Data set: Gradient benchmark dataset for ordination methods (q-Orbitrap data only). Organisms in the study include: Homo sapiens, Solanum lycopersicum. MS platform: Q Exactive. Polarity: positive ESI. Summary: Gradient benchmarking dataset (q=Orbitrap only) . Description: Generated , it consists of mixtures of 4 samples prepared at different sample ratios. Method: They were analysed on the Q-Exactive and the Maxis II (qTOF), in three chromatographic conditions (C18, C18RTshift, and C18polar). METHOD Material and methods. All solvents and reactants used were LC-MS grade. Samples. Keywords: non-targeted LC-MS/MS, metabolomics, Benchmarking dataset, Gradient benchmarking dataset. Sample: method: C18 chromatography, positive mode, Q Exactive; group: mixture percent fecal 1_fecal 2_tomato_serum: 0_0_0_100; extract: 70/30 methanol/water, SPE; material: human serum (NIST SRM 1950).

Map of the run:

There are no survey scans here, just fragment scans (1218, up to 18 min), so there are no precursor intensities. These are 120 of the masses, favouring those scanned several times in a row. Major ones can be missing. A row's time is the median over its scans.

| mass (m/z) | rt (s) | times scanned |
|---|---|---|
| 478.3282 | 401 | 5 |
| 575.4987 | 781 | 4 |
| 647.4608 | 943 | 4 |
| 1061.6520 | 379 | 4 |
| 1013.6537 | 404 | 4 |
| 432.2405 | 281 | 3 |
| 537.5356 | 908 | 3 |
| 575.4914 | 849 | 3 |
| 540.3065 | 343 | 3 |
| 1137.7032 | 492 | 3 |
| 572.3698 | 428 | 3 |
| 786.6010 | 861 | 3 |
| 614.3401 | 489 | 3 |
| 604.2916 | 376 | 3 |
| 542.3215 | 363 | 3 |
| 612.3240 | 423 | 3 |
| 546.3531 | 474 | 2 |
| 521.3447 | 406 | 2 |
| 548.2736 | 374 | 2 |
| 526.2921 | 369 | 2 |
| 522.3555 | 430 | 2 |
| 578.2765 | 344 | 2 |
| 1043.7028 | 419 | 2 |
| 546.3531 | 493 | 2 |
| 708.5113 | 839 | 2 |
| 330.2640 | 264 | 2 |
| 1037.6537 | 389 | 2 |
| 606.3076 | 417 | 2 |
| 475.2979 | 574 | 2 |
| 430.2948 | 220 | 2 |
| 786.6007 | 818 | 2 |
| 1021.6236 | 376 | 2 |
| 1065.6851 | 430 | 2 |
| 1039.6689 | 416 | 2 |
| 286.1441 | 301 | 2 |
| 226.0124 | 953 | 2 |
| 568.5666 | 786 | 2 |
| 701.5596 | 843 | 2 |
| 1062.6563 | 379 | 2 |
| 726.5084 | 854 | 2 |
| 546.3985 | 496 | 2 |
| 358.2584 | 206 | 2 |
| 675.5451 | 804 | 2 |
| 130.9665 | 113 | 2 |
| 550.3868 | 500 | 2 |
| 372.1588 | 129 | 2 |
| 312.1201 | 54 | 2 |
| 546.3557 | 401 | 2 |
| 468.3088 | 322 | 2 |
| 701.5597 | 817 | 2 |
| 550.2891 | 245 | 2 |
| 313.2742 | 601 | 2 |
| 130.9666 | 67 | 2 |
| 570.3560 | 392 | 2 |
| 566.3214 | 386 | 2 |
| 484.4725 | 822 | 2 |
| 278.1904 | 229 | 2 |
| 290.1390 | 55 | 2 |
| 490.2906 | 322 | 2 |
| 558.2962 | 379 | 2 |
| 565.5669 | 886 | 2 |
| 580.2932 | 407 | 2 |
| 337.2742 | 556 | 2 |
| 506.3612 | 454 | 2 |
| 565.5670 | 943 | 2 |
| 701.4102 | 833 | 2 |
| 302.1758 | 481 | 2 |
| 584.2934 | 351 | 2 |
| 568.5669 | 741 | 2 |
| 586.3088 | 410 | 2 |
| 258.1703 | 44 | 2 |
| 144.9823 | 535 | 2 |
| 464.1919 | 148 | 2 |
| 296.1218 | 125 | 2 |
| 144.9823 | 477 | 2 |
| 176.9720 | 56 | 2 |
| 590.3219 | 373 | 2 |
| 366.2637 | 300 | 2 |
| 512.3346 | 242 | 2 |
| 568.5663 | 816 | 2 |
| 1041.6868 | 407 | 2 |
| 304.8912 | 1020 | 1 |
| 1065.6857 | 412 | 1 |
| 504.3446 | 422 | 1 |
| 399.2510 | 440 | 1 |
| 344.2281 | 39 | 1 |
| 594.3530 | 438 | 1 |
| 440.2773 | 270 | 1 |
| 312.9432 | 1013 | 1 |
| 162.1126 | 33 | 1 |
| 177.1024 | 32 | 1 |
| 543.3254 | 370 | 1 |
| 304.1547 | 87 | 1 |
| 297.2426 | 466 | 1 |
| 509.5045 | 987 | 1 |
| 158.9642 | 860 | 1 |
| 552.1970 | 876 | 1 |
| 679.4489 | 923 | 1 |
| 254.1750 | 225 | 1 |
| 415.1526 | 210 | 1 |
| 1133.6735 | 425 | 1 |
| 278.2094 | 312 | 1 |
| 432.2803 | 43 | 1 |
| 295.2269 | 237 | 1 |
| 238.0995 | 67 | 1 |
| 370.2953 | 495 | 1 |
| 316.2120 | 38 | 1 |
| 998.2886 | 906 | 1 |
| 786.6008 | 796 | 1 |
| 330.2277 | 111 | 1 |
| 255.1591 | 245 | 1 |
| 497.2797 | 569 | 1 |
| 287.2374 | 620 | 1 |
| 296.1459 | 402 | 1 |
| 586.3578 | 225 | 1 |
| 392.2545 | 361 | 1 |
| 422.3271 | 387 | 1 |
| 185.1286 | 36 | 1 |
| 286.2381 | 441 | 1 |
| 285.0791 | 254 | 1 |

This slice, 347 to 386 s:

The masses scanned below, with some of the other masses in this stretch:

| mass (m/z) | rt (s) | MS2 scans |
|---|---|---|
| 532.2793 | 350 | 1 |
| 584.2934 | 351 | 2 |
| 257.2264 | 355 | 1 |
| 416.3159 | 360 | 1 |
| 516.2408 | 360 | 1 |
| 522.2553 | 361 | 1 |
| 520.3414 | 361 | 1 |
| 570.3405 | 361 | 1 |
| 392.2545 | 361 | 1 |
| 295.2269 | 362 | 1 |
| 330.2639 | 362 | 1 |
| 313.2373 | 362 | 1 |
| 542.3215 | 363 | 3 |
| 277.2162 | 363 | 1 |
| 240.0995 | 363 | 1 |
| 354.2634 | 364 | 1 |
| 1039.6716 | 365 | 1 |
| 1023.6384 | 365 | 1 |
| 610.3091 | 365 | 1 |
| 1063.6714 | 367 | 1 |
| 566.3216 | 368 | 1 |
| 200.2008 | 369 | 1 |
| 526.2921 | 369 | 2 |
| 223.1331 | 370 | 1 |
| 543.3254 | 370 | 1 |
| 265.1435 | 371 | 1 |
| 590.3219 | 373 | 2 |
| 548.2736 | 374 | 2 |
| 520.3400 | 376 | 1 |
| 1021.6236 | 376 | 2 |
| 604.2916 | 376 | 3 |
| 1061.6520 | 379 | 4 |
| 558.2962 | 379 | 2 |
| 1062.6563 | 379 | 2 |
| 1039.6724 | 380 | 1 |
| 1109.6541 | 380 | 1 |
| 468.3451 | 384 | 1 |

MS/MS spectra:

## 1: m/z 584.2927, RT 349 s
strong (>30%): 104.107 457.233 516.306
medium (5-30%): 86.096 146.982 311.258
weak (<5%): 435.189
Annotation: Small ions: 104.107 C5H14NO+, 86.096 C5H12N+. No confident formula. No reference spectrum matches.

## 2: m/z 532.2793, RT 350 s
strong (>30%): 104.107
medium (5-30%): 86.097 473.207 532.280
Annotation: Small ions: 104.107 C5H14NO+, 86.097 C5H12N+. No confident formula. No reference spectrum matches.

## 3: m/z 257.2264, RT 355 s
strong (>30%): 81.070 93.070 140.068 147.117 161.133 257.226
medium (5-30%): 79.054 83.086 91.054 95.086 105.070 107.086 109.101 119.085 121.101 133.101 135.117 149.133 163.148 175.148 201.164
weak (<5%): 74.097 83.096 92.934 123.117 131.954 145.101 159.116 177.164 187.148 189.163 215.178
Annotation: Composition C19H29+; not identified further. Confidence 1.00.
Annotated peaks: 79.054 = C6H7+; 81.070 = C6H9+; 83.086 = C6H11+; 91.054 = C7H7+; 93.070 = C7H9+; 95.086 = C7H11+; 105.070 = C8H9+; 107.086 = C8H11+; 109.101 = C8H13+; 119.085 = C9H11+; 121.101 = C9H13+; 123.117 = C9H15+; 133.101 = C10H13+; 135.117 = C10H15+; 145.101 = C11H13+; 147.117 = C11H15+; 149.133 = C11H17+; 159.116 = C12H15+ (loss of C7H14); 161.133 = C12H17+ (loss of C7H12); 163.148 = C12H19+ (loss of C7H10); 175.148 = C13H19+ (loss of C6H10); 177.164 = C13H21+ (loss of C6H8); 187.148 = C14H19+ (loss of C5H10); 189.163 = C14H21+ (loss of C5H8); 201.164 = C15H21+ (loss of C4H8); 257.226 = C19H29+ (precursor)

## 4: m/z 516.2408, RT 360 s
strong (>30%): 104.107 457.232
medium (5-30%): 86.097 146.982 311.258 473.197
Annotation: Small ions: 104.107 C5H14NO+, 86.097 C5H12N+. Tentative formulas, best first: C22H39NNaO11+, score 0.11. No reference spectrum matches.

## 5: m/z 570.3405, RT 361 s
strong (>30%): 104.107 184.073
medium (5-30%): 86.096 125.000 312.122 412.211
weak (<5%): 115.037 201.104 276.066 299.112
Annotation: Tentative formulas, best first: C26H53NO10P+, score 0.53; C31H49NNaO7+, score 0.42. Assuming C26H53NO10P+: assigned product ions: 412.211 C17H35NO8P+, 299.112 C14H19O7+, 184.073 C5H15NO4P+, 125.000 C2H6O4P+, 104.107 C5H14NO+, 86.096 C5H12N+. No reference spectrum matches.

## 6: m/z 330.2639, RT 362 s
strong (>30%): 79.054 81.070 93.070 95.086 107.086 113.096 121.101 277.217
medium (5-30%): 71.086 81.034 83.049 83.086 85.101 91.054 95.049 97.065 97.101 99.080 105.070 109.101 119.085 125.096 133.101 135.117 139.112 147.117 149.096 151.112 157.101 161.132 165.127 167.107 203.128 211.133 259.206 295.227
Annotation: [M+NH4]+ of C18H32O4; a weak lead is CCCCCC1OC1CC1OC1CCCCCCCC(=O)O or something close to it. Confidence 0.52.
Candidates for C18H32O4 [M+NH4]+, with the chance of each: CCCCCC1OC1CC1OC1CCCCCCCC(=O)O: 0.23; other: 0.77
Annotated peaks: 71.086 = C5H11+; 79.054 = C6H7+; 81.034 = C5H5O+; 81.070 = C6H9+; 83.049 = C5H7O+; 83.086 = C6H11+; 85.101 = C6H13+; 91.054 = C7H7+; 93.070 = C7H9+; 95.049 = C6H7O+; 95.086 = C7H11+; 97.065 = C6H9O+; 97.101 = C7H13+; 99.080 = C6H11O+; 105.070 = C8H9+; 107.086 = C8H11+; 109.101 = C8H13+; 113.096 = C7H13O+; 119.085 = C9H11+; 121.101 = C9H13+; 125.096 = C8H13O+; 133.101 = C10H13+; 135.117 = C10H15+; 139.112 = C9H15O+; 147.117 = C11H15+; 149.096 = C10H13O+; 151.112 = C10H15O+; 157.101 = C12H13+; 161.132 = C12H17+; 165.127 = C11H17O+; 167.107 = C10H15O2+; 203.128 = C10H19O4+; 259.206 = C18H27O+; 277.217 = C18H29O2+ (loss of 2 H2O + NH3); 295.227 = C18H31O3+ (loss of H2O + NH3)

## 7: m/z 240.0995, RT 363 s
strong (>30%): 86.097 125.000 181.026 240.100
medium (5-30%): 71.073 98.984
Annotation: [M]+ of C8H19NO5P; a weak lead is C[N+](C)(C)CCOP(=O)(O)OCCC=O or something close to it. Confidence 0.50. Class: Organic phosphoric acids and derivatives.
Annotated peaks: 86.097 = C5H12N+; 98.984 = H4O4P+; 125.000 = C2H6O4P+; 181.026 = C5H10O5P+ (loss of C3H9N); 240.100 = C8H19NO5P+ (precursor)

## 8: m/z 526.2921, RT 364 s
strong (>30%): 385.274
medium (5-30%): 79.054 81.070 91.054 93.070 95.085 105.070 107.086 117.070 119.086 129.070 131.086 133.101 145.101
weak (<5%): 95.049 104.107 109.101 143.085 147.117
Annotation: [M+H]+ of LPE 22:6, C27H44NO7P (rule-based lipid annotation).
Annotated peaks: 79.054 = C6H7+; 81.070 = C6H9+; 91.054 = C7H7+; 93.070 = C7H9+; 95.049 = C6H7O+; 95.085 = C7H11+; 105.070 = C8H9+; 107.086 = C8H11+; 117.070 = C9H9+; 119.086 = C9H11+; 129.070 = C10H9+; 131.086 = C10H11+; 133.101 = C10H13+; 145.101 = C11H13+; 385.274 = C25H37O3+

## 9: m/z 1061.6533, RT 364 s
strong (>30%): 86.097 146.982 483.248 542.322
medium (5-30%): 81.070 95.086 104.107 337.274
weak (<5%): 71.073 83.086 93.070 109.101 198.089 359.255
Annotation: Composition C52H100N2NaO14P2+; not identified further. Confidence 0.90. Class: Glycerophospholipids.
Annotated peaks: 81.070 = C6H9+; 83.086 = C6H11+; 86.097 = C5H12N+; 93.070 = C7H9+; 95.086 = C7H11+; 104.107 = C5H14NO+; 109.101 = C8H13+; 146.982 = C2H5NaO4P+

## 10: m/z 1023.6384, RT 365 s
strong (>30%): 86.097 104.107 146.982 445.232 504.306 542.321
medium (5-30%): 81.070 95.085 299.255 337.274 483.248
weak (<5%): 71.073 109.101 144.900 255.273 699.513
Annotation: Small ions: 104.107 C5H14NO+, 95.085 C7H11+, 86.097 C5H12N+, 81.070 C6H9+. No confident formula. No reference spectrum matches.

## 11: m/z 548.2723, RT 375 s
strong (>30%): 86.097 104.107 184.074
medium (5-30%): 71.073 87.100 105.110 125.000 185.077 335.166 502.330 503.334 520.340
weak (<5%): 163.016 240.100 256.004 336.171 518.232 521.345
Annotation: Elutes with scan 8, and the two masses fit one molecule, C27H44NO7P, as [M+H]+ there and [M+Na]+ here. From this scan alone: Small ions: 104.107 C5H14NO+, 86.097 C5H12N+. No confident formula. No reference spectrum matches.

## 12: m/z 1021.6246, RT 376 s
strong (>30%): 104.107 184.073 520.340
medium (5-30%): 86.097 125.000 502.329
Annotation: Small ions: 104.107 C5H14NO+, 86.097 C5H12N+. No confident formula. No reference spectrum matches.

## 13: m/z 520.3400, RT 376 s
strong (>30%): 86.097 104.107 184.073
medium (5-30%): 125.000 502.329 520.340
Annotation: Fragments are those of a lysophosphatidylcholine. Mass fits LPC 18:2, C26H50NO7P, as [M+H]+. The chain is known only by its carbons and double bonds.
Annotated peaks: 86.097 = C5H12N+; 104.107 = C5H14NO+; 125.000 = C2H6O4P+; 184.073 = C5H15NO4P+; 502.329 = C26H49NO6P+ (loss of H2O); 520.340 = C26H51NO7P+ (precursor)

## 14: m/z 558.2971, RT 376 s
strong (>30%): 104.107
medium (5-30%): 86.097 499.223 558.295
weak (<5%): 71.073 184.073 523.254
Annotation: Appears at about the same time as scan 13, and the two masses fit one molecule, C26H50NO7P, as [M+H]+ there and [M+K]+ here. A weak lead: LPC 18:2, C26H50NO7P, [M+K]+. Confidence 0.58.
Annotated peaks: 86.097 = C5H12N+; 104.107 = C5H14NO+; 499.223 = C23H41KO7P+ (loss of C3H9N); 558.295 = C26H50KNO7P+ (precursor)

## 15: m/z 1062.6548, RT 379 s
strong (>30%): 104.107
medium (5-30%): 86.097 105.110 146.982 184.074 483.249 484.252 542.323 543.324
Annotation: Tentative composition C52H100N2NaO14P2+. What was isolated is the M+1 isotope of that ion. Confidence 0.87.

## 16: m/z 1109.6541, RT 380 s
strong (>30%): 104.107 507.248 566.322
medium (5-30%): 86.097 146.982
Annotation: Tentative composition C56H100N2NaO14P2+. Confidence 0.88. Class: Glycerophospholipids.
Annotated peaks: 86.097 = C5H12N+; 104.107 = C5H14NO+; 146.982 = C2H5NaO4P+

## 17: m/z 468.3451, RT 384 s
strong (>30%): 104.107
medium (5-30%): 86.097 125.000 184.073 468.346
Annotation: Likely the lipid LPC O-15:0 (C23H50NO6P, [M+H]+). Confidence 0.89.
Annotated peaks: 86.097 = C5H12N+; 104.107 = C5H14NO+; 125.000 = C2H6O4P+; 184.073 = C5H15NO4P+; 468.346 = C23H51NO6P+ (precursor)

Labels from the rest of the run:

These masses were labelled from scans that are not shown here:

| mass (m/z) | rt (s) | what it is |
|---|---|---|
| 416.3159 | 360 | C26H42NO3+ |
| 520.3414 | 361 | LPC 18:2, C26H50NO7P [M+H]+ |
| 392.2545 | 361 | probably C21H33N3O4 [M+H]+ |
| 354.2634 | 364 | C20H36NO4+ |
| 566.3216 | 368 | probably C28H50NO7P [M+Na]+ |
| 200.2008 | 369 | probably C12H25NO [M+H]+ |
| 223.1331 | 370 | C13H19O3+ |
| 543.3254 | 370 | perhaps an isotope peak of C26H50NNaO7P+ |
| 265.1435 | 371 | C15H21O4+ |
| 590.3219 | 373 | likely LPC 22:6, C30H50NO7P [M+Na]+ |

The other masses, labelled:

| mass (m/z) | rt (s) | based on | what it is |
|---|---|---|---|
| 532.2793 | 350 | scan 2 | unassigned |
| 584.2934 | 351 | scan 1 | unassigned |
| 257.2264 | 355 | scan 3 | C19H29+ |
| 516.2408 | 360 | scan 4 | unassigned |
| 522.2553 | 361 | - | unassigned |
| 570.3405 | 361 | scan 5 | unassigned |
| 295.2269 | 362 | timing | probably [M+H-H2O]+ of the molecule that gives 330.2639 (tentatively CCCCCC1OC1CC1OC1CCCCCCCC(=O)O or an isomer) |
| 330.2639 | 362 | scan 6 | tentatively CCCCCC1OC1CC1OC1CCCCCCCC(=O)O or an isomer, C18H32O4 [M+NH4]+ |
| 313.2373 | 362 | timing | probably [M+H]+ of the molecule that gives 330.2639 (tentatively CCCCCC1OC1CC1OC1CCCCCCCC(=O)O or an isomer) |
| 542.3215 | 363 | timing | probably [M+Na]+ of the molecule that gives 520.3414 (LPC 18:2) |
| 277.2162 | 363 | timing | probably [M+H-2H2O]+ of the molecule that gives 330.2639 (tentatively CCCCCC1OC1CC1OC1CCCCCCCC(=O)O or an isomer) |
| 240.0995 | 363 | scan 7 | tentatively C[N+](C)(C)CCOP(=O)(O)OCCC=O or an isomer, C8H19NO5P [M]+ |
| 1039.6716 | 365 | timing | probably [2M+H]+ of the molecule that gives 520.3414 (LPC 18:2) |
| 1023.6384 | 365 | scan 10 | unassigned |
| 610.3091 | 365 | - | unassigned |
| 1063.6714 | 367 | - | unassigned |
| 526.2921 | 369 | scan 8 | LPE 22:6, C27H44NO7P [M+H]+ |
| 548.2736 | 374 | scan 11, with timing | probably [M+Na]+ of the molecule that gives 526.2921 (LPE 22:6) |
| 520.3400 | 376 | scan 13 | LPC 18:2, C26H50NO7P [M+H]+ |
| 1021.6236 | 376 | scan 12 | unassigned |
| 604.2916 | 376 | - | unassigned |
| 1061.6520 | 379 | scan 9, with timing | probably [2M+Na]+ of the molecule that gives 520.3400 (LPC 18:2) |
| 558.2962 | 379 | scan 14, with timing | probably [M+K]+ of the molecule that gives 520.3400 (LPC 18:2) |
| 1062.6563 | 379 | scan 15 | perhaps an isotope peak of C52H100N2NaO14P2+ |
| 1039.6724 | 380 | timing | probably [2M+H]+ of the molecule that gives 520.3400 (LPC 18:2) |
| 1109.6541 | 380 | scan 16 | tentatively C56H100N2NaO14P2+ |
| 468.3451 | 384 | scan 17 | likely LPC O-15:0, C23H50NO6P [M+H]+ |

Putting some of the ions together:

- At 361 s, 3 masses probably come from one molecule, LPC 18:2 (C26H50NO7P): 520.3414 [M+H]+, 542.3215 [M+Na]+ and 1039.6716 [2M+H]+.
- At 362 s, 4 masses probably come from one molecule, tentatively CCCCCC1OC1CC1OC1CCCCCCCC(=O)O or an isomer (C18H32O4): 330.2639 [M+NH4]+, 313.2373 [M+H]+, 295.2269 [M+H-H2O]+ and 277.2162 [M+H-2H2O]+.
- At 369 s, 2 masses probably come from one molecule, LPE 22:6 (C27H44NO7P): 526.2921 [M+H]+ and 548.2736 [M+Na]+.
- At 376 s, 4 masses probably come from one molecule, LPC 18:2 (C26H50NO7P): 520.3400 [M+H]+, 558.2962 [M+K]+, 1039.6724 [2M+H]+ and 1061.6520 [2M+Na]+.